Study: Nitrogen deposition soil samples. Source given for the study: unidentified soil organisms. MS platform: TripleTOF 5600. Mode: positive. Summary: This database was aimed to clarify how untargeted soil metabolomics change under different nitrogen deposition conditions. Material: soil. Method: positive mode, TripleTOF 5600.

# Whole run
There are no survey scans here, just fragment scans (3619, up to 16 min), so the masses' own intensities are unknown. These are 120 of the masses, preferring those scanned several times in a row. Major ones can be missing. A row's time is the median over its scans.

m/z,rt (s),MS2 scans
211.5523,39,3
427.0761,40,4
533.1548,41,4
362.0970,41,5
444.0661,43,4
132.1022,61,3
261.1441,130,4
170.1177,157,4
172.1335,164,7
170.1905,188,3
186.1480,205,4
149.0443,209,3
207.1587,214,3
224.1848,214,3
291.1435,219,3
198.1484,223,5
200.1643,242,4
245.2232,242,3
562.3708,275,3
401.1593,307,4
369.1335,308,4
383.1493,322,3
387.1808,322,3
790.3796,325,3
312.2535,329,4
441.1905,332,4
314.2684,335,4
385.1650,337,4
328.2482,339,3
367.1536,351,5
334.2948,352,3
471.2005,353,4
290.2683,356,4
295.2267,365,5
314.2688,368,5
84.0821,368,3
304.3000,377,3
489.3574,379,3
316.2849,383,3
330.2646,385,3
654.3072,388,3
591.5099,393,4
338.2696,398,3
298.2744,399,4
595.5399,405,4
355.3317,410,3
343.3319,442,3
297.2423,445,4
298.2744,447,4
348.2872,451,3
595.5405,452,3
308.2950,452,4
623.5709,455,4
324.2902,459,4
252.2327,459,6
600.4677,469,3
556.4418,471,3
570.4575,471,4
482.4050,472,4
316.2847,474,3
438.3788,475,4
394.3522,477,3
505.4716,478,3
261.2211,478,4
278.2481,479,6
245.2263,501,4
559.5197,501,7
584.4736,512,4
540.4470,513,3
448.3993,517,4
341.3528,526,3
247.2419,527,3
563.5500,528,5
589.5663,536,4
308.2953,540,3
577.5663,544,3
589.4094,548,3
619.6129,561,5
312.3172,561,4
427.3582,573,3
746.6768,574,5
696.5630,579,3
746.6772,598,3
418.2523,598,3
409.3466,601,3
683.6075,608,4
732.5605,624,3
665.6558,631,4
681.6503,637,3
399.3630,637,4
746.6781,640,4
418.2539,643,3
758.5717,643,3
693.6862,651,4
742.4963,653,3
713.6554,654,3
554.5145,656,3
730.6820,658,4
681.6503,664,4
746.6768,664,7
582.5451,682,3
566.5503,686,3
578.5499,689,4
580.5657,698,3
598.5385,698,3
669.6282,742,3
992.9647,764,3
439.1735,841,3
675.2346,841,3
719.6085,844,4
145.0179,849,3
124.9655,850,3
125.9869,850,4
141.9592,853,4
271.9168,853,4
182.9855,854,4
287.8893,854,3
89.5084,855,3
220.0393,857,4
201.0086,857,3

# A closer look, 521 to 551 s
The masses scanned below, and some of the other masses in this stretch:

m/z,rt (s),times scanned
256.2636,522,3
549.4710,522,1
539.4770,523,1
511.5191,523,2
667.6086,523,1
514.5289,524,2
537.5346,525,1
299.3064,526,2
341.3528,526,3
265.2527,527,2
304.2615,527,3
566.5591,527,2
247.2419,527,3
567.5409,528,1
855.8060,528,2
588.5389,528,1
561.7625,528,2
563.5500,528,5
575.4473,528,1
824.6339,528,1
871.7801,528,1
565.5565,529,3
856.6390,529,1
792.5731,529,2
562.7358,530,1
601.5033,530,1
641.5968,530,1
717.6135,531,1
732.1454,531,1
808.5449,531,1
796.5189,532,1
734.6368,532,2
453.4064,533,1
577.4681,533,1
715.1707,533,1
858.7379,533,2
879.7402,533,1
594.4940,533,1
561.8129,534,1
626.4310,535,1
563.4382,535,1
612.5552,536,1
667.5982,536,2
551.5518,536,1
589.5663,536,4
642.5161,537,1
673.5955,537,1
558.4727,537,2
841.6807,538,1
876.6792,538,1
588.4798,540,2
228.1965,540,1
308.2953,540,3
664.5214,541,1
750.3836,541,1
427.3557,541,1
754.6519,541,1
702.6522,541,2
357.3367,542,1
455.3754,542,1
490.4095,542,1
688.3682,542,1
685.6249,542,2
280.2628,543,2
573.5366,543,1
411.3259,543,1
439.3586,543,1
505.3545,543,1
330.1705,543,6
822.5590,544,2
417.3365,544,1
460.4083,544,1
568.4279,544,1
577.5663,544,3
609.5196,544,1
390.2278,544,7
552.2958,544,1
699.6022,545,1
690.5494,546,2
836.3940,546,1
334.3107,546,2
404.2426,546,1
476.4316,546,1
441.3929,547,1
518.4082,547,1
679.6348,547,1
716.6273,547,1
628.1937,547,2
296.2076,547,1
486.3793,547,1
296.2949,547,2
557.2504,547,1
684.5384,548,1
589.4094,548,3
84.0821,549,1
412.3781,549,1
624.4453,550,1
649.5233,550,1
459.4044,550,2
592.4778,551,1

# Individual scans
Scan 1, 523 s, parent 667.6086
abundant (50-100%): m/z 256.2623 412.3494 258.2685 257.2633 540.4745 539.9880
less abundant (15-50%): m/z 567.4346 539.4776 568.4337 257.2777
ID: Ion formula probably C41H80NO5+. What was isolated is the M+1 isotope of that ion.

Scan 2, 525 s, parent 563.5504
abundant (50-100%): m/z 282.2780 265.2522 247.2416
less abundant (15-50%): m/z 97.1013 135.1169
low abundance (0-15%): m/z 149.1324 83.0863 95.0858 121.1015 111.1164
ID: The ion is C36H71N2O2+.
Annotated peaks:
282.2780 = C18H36NO+
265.2522 = C18H33O+
247.2416 = C18H31+
149.1324 = C11H17+
135.1169 = C10H15+
121.1015 = C9H13+
111.1164 = C8H15+
97.1013 = C7H13+
95.0858 = C7H11+
83.0863 = C6H11+

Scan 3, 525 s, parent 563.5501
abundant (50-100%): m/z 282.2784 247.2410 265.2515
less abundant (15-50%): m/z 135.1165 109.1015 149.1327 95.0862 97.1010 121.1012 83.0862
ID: The ion is C36H71N2O2+.
Annotated peaks:
282.2784 = C18H36NO+
265.2515 = C18H33O+
247.2410 = C18H31+
149.1327 = C11H17+
135.1165 = C10H15+
121.1012 = C9H13+
109.1015 = C8H13+
97.1010 = C7H13+
95.0862 = C7H11+
83.0862 = C6H11+

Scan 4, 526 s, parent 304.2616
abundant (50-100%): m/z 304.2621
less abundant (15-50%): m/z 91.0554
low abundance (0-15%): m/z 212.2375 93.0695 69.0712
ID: The ion is C18H35NNaO+. Another ion of the same compound would help confirm this.
Annotated peaks:
304.2621 = C18H35NNaO+ precursor
212.2375 = C14H30N+ (loss of C4H5NaO)
93.0695 = C7H9+
91.0554 = C7H7+

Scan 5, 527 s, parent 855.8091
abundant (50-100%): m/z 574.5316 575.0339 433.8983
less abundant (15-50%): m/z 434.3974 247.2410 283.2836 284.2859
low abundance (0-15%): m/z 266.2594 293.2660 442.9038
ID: Unassigned.

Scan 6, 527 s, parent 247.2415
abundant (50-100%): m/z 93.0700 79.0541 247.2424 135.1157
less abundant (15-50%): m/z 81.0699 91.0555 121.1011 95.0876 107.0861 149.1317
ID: The ion is C18H31+.
Annotated peaks:
247.2424 = C18H31+ precursor
149.1317 = C11H17+ (loss of C7H14)
121.1011 = C9H13+
107.0861 = C8H11+
93.0700 = C7H9+
81.0699 = C6H9+
79.0541 = C6H7+

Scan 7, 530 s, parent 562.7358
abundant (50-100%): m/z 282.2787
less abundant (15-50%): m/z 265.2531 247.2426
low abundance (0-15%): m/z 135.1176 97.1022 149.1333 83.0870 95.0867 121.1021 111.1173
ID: Low-mass fragments fit 149.1333 C11H17+, 135.1176 C10H15+, 121.1021 C9H13+, 111.1173 C8H15+, 97.1022 C7H13+, 95.0867 C7H11+.

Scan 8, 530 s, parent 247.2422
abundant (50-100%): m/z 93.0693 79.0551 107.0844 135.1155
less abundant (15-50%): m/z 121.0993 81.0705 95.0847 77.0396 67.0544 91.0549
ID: The ion is C18H31+.
Annotated peaks:
95.0847 = C7H11+
93.0693 = C7H9+
91.0549 = C7H7+
81.0705 = C6H9+
79.0551 = C6H7+
77.0396 = C6H5+
67.0544 = C5H7+

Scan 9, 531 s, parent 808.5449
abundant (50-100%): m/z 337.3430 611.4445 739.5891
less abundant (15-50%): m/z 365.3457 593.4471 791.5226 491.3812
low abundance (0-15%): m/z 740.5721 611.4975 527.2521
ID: Neutral losses: NH3 to 791.5226.

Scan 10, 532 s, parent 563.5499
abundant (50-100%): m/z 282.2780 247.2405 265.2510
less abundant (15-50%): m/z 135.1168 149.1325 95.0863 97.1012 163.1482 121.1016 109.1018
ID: The ion is C36H71N2O2+. Class: Fatty Acyls.
Annotated peaks:
282.2780 = C18H36NO+
163.1482 = C12H19+
149.1325 = C11H17+
135.1168 = C10H15+
121.1016 = C9H13+
109.1018 = C8H13+
97.1012 = C7H13+
95.0863 = C7H11+

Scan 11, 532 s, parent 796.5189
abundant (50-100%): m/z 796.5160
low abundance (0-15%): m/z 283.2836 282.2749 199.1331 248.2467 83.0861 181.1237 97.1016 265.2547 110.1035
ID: Low-mass fragments fit 97.1016 C7H13+, 83.0861 C6H11+.

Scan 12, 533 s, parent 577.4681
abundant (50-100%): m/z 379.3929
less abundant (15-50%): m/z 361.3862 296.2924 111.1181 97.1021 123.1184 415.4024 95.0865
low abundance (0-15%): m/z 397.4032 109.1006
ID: The ion is C32H65O8+. Another ion of the same compound would help confirm this.
Annotated peaks:
397.4032 = C26H53O2+
379.3929 = C26H51O+
109.1006 = C8H13+
97.1021 = C7H13+
95.0865 = C7H11+

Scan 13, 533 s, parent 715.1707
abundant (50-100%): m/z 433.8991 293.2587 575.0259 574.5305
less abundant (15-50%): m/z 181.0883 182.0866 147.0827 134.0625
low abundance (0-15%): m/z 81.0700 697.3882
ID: Low-mass fragments fit 81.0700 C6H9+.

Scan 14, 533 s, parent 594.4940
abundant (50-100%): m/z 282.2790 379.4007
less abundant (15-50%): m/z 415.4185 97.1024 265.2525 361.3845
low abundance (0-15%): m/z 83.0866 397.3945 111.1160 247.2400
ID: The ion is C32H68NO8+.
Annotated peaks:
415.4185 = C29H53N+•
282.2790 = C18H36NO+
265.2525 = C18H33O+
111.1160 = C8H15+
97.1024 = C7H13+
83.0866 = C6H11+

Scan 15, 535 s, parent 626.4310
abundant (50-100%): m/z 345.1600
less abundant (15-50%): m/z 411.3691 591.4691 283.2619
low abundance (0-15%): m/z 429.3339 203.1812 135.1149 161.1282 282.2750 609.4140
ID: No annotation.

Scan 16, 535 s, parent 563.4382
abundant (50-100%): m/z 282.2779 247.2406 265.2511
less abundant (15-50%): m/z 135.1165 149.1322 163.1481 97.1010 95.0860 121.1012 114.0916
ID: Low-mass fragments fit 163.1481 C12H19+, 149.1322 C11H17+, 135.1165 C10H15+, 121.1012 C9H13+, 97.1010 C7H13+, 95.0860 C7H11+.

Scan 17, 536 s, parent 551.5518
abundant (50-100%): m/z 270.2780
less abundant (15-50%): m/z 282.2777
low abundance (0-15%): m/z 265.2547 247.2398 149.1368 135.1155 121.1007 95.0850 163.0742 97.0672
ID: The ion is C35H71N2O2+.
Annotated peaks:
282.2777 = C18H36NO+
270.2780 = C17H36NO+
265.2547 = C18H33O+
247.2398 = C13H31N2O2+

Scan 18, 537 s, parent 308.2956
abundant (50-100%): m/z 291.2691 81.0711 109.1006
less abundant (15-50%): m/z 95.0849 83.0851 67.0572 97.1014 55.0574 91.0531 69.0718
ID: The ion is C20H38NO+.
Annotated peaks:
291.2691 = C20H35O+ (loss of NH3)
109.1006 = C8H13+
97.1014 = C7H13+
95.0849 = C7H11+
83.0851 = C6H11+

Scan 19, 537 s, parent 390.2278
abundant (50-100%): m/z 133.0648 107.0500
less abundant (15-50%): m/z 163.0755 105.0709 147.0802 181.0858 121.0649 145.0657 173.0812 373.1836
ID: The ion is C22H32NO5+.
Annotated peaks:
181.0858 = C10H13O3+
173.0812 = C8H13O4+
163.0755 = C10H11O2+
147.0802 = C10H11O+
145.0657 = C10H9O+
133.0648 = C9H9O+
121.0649 = C8H9O+
107.0500 = C7H7O+
105.0709 = C8H9+

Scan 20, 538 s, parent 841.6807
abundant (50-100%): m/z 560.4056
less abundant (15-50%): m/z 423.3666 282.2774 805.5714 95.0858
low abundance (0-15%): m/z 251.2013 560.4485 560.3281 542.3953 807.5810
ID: Low-mass fragments fit 95.0858 C7H11+.

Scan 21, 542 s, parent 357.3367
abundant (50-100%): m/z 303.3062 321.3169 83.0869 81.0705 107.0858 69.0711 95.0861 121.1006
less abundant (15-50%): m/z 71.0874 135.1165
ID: Likely formula C22H44O3 ([M+H]+, ion C22H45O3+). Class: Fatty Acyls.
Chance of each structure for C22H44O3 [M+H]+:
22-hydroxydocosanoate, O=C(O)CCCCCCCCCCCCCCCCCCCCCO 24%
other 76%
Annotated peaks:
321.3169 = C22H41O+ (loss of 2 H2O)
303.3062 = C22H39+ (loss of 3 H2O)
135.1165 = C10H15+
121.1006 = C9H13+
107.0858 = C8H11+
95.0861 = C7H11+
81.0705 = C6H9+
69.0711 = C5H9+

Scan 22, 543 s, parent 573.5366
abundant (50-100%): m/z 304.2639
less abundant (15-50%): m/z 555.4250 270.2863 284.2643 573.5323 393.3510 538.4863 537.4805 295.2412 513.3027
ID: Ion formula probably C35H70N2NaO2+. Another ion of the same compound would help confirm this.

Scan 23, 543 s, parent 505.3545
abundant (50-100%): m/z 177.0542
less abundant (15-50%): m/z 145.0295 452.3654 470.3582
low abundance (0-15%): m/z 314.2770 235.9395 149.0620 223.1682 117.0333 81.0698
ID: Likely formula C30H48O6 ([M+H]+, ion C30H49O6+). Class: Cinnamic acids and derivatives.
Chance of each structure for C30H48O6 [M+H]+:
COc1cc(C=CC(=O)OCCCCCCCCCCCCCCCCCCCC(=O)O)ccc1O (in silico) 15%
other 85%
Annotated peaks:
223.1682 = C14H23O2+
177.0542 = C10H9O3+
145.0295 = C9H5O2+
117.0333 = C8H5O+
81.0698 = C6H9+

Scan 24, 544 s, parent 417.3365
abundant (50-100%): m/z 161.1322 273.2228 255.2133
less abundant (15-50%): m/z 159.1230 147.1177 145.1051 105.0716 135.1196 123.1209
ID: Likely Tigogenin, CC1CCC2(OC1)OC1CC3C4CCC5CC(O)CCC5(C)C4CCC3(C)C1C2C or a close isomer (C27H44O3, [M+H]+). Class: Prenol lipids. A better scan would help confirm this.
Chance of each structure for C27H44O3 [M+H]+:
Tigogenin, CC1CCC2(OC1)OC1CC3C4CCC5CC(O)CCC5(C)C4CCC3(C)C1C2C 37%
CC1CCC2(OC1)OC1CC3C4CCC5CCC(O)CC5(C)C4CCC3(C)C1C2C 8%
Spirostan-23-ol, CC1COC2(OC3CC4C5CCC6CCCCC6(C)C5CCC4(C)C3C2C)C(O)C1 4%
CC1CCC2(OC1)OC1CC3C4CCC5CCCCC5(C)C4CC(O)C3(C)C1C2C 4%
other 47%
Annotated peaks:
273.2228 = C19H29O+
161.1322 = C12H17+
147.1177 = C11H15+

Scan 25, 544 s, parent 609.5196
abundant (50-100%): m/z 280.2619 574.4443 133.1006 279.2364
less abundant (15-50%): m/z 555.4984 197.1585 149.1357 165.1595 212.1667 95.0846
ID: Ion formula probably C36H69N2O5+.

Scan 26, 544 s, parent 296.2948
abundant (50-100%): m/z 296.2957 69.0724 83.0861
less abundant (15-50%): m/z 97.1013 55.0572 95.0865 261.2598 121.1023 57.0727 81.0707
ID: The ion is C19H38NO+.
Annotated peaks:
296.2957 = C19H38NO+ precursor
261.2598 = C19H33+ (loss of H2O + NH3)
121.1023 = C9H13+
97.1013 = C7H13+
95.0865 = C7H11+
83.0861 = C6H11+
81.0707 = C6H9+

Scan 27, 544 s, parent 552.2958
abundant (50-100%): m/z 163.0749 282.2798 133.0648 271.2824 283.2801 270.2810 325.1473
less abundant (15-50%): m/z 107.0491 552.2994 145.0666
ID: Ion formula probably C32H42NO7+. A better scan would help confirm this.

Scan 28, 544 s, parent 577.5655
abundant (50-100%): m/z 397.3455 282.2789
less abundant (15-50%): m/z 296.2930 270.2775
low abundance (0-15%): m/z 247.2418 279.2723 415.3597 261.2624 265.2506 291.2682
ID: Not annotated.

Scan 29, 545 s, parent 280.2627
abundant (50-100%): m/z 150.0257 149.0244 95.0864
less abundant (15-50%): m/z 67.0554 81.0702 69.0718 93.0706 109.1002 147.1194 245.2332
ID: The ion is C18H34NO+. A better scan would help confirm this. Some main peaks are unassigned, so the spectrum may be mixed.

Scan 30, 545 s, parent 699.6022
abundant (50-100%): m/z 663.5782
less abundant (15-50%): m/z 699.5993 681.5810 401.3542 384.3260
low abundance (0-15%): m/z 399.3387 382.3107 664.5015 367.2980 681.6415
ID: Ion formula probably C44H79N2O4+. Another ion of the same compound would help confirm this.

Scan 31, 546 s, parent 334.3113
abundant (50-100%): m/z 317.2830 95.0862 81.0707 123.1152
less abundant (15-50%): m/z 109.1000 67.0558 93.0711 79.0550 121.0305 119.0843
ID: Ion formula probably C22H40NO+. A better scan would help confirm this.

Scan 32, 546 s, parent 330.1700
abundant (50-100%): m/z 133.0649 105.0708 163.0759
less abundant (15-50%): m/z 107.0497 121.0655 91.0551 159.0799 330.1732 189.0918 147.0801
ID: [M+NH4]+ of C19H20O4; a weak lead is c1cc(OCC2CO2)ccc1Cc1ccc(OCC2CO2)cc1 or something close to it.
Chance of each structure for C19H20O4 [M+NH4]+:
c1cc(OCC2CO2)ccc1Cc1ccc(OCC2CO2)cc1 30%
c1ccc(OCC2CO2)c(Cc2ccccc2OCC2CO2)c1 12%
c1ccc(OCC2CO2)c(Cc2ccc(OCC3CO3)cc2)c1 7%
other 51%
Annotated peaks:
330.1732 = C19H24NO4+ precursor
189.0918 = C12H13O2+
163.0759 = C10H11O2+
159.0799 = C11H11O+
147.0801 = C10H11O+
133.0649 = C9H9O+
121.0655 = C8H9O+
107.0497 = C7H7O+
105.0708 = C8H9+
91.0551 = C7H7+

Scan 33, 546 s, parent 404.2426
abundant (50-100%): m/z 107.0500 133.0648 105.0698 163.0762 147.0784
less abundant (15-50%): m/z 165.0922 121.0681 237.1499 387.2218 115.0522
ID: Likely formula C23H33NO5 ([M+H]+, ion C23H34NO5+).
Annotated peaks:
237.1499 = C14H21O3+
165.0922 = C10H13O2+
163.0762 = C10H11O2+
133.0648 = C9H9O+
107.0500 = C7H7O+
105.0698 = C8H9+

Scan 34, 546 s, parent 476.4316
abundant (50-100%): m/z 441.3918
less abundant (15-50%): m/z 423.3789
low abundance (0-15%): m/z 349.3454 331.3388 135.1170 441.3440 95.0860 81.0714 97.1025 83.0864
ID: Likely the lipid MG 24:0;O (C27H54O5, [M+NH4]+).
Annotated peaks:
441.3918 = C27H53O4+ (loss of H2O + NH3)
349.3454 = C24H45O+
135.1170 = C10H15+

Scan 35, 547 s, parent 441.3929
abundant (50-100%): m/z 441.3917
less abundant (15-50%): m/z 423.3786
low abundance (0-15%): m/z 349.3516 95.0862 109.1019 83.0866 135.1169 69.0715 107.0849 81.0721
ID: Appears at about the same time as scan 34, and the two masses fit one molecule, C27H54O5, as [M+NH4]+ there and [M+H-H2O]+ here. The ion is then C27H53O4+.

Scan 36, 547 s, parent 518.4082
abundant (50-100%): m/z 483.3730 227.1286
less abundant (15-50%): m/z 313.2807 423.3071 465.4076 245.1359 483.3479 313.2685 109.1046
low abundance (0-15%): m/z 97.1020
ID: Ion formula probably C28H56NO7+. A better scan would help confirm this.

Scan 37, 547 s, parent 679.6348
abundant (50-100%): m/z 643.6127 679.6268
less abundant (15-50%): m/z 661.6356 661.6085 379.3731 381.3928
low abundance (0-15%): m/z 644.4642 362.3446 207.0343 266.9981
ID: Neutral losses: 2 H2O to 643.6127. Ranked ion formulas (unconfirmed): C42H83N2O4+ 0.17.

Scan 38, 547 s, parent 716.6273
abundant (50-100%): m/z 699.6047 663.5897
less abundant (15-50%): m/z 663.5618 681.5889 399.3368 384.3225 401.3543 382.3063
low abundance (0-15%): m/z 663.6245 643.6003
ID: Neutral losses: NH3 to 699.6047, H2O + NH3 to 681.5889.

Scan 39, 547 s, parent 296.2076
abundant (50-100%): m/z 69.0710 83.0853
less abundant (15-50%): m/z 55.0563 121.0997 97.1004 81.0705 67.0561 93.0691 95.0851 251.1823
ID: Low-mass fragments fit 97.1004 C7H13+, 95.0851 C7H11+, 83.0853 C6H11+, 81.0705 C6H9+, 69.0710 C5H9+.

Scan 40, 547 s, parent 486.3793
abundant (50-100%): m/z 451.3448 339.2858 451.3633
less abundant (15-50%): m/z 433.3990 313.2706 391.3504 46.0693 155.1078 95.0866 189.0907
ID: Ion formula probably C27H52NO6+.
Annotated peaks:
451.3633 = C27H49NO4+•
451.3448 = C27H47O5+ (loss of H2O + NH3)
189.0907 = C12H13O2+
155.1078 = C9H15O2+
95.0866 = C7H11+

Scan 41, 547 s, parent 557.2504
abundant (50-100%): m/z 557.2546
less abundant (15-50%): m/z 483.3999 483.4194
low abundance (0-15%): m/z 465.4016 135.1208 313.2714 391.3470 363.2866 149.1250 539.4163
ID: Ion formula probably C32H38NaO7+. Another ion of the same compound would help confirm this.

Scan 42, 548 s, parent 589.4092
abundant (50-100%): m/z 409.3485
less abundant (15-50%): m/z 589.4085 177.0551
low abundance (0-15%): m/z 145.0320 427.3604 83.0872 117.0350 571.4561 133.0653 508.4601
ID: Ion formula probably C35H57O7+. A better scan would help confirm this.
Chance of each structure for C35H56O7 [M+H]+:
COc1cc(C=CC(=O)OCC2COC(=O)CCCCCCCCCCCCCCCCCCCCCO2)ccc1O 29%
other 71%
Annotated peaks:
589.4085 = C35H57O7+ precursor
427.3604 = C29H47O2+
409.3485 = C29H45O+
177.0551 = C10H9O3+

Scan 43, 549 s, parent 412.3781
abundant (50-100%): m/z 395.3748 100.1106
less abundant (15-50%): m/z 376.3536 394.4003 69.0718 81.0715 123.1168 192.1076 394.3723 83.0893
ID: Ion formula probably C25H50NO3+. The call may need more than this one scan.

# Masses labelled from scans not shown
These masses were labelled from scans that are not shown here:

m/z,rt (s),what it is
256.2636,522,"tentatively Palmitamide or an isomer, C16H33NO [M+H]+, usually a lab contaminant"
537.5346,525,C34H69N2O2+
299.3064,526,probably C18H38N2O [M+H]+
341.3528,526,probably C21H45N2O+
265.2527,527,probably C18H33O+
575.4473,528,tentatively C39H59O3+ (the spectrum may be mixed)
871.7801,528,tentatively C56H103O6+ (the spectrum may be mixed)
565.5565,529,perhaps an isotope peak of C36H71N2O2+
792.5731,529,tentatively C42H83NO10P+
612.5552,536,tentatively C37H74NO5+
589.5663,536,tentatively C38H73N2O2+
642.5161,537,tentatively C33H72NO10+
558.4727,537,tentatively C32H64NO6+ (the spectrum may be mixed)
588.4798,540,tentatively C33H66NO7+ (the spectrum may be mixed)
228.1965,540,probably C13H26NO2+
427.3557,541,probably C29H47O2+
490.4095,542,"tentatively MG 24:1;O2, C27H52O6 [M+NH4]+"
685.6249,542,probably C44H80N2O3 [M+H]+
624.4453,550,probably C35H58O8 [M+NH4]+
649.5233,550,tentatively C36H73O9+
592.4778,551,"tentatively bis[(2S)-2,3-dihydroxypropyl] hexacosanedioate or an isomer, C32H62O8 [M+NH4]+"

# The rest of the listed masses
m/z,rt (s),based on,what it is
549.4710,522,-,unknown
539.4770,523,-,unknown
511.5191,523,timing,"probably [2M+H]+ of the molecule that gives 256.2636 (tentatively Palmitamide or an isomer), usually a lab contaminant"
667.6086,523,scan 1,perhaps an isotope peak of C41H80NO5+
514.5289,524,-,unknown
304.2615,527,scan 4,probably C18H35NNaO+
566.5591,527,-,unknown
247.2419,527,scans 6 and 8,C18H31+
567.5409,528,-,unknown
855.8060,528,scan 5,unknown
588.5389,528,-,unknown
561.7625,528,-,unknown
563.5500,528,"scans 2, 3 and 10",C36H71N2O2+
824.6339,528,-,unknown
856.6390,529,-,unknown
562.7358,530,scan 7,unknown
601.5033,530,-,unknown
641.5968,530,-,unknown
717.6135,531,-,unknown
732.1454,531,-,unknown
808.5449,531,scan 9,unknown
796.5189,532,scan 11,unknown
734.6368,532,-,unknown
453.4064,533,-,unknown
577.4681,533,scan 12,probably C32H65O8+
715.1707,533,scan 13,unknown
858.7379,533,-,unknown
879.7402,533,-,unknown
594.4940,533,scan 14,C32H68NO8+
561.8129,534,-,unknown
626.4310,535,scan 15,unknown
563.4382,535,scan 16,unknown
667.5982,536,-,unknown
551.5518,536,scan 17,C35H71N2O2+
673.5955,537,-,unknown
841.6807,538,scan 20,unknown
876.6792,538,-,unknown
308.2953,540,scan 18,C20H38NO+
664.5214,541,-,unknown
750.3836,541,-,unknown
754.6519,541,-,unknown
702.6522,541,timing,probably [M+NH4]+ of the molecule that gives 685.6249 (C44H80N2O3)
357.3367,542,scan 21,probably C22H44O3 [M+H]+
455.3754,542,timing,probably [M+H-H2O]+ of the molecule that gives 490.4095 (tentatively MG 24:1;O2)
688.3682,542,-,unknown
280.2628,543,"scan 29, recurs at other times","probably C18H34NO+ (the spectrum may be mixed) (perhaps background, or a peak's tail)"
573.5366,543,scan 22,tentatively C35H70N2NaO2+
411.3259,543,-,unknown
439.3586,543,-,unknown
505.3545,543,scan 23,probably C30H48O6 [M+H]+
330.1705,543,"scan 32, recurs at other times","tentatively c1cc(OCC2CO2)ccc1Cc1ccc(OCC2CO2)cc1 or an isomer, C19H20O4 [M+NH4]+, usually a lab contaminant (perhaps background, or a peak's tail)"
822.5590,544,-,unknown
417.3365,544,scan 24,"likely Tigogenin or an isomer, C27H44O3 [M+H]+"
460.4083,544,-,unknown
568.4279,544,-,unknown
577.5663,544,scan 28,unknown
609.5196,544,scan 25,tentatively C36H69N2O5+
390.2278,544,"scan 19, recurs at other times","C22H32NO5+ (perhaps background, or a peak's tail)"
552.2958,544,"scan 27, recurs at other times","tentatively C32H42NO7+ (perhaps background, or a peak's tail)"
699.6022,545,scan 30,tentatively C44H79N2O4+
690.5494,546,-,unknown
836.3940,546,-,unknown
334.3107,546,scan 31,tentatively C22H40NO+
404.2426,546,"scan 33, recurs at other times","probably C23H33NO5 [M+H]+ (perhaps background, or a peak's tail)"
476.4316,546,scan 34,"likely MG 24:0;O, C27H54O5 [M+NH4]+"
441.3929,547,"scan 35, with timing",probably [M+H-H2O]+ of the molecule that gives 476.4316 (likely MG 24:0;O)
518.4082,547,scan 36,tentatively C28H56NO7+
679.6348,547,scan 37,unknown
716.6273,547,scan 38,unknown
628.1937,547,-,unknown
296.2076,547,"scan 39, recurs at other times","unknown (perhaps background, or a peak's tail)"
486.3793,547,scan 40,tentatively C27H52NO6+
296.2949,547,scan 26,C19H38NO+
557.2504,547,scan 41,tentatively C32H38NaO7+
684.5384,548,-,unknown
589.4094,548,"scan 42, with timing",probably [M+H-H2O]+ of the molecule that gives 624.4453 (C35H58O8)
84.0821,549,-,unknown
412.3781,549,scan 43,tentatively C25H50NO3+
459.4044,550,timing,probably [M+H]+ of the molecule that gives 476.4316 (likely MG 24:0;O)

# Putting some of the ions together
- At 522 s, 2 masses probably come from one molecule, tentatively Palmitamide or an isomer (C16H33NO), usually a lab contaminant: 256.2636 [M+H]+ and 511.5191 [2M+H]+.
- At 542 s, 2 masses probably come from one molecule, tentatively MG 24:1;O2 (C27H52O6): 490.4095 [M+NH4]+ and 455.3754 [M+H-H2O]+.
- At 542 s, 2 masses probably come from one molecule, C44H80N2O3: 685.6249 [M+H]+ and 702.6522 [M+NH4]+.
- At 546 s, 3 masses probably come from one molecule, likely MG 24:0;O (C27H54O5): 476.4316 [M+NH4]+, 459.4044 [M+H]+ and 441.3929 [M+H-H2O]+.
- At 550 s, 2 masses probably come from one molecule, C35H58O8: 624.4453 [M+NH4]+ and 589.4094 [M+H-H2O]+.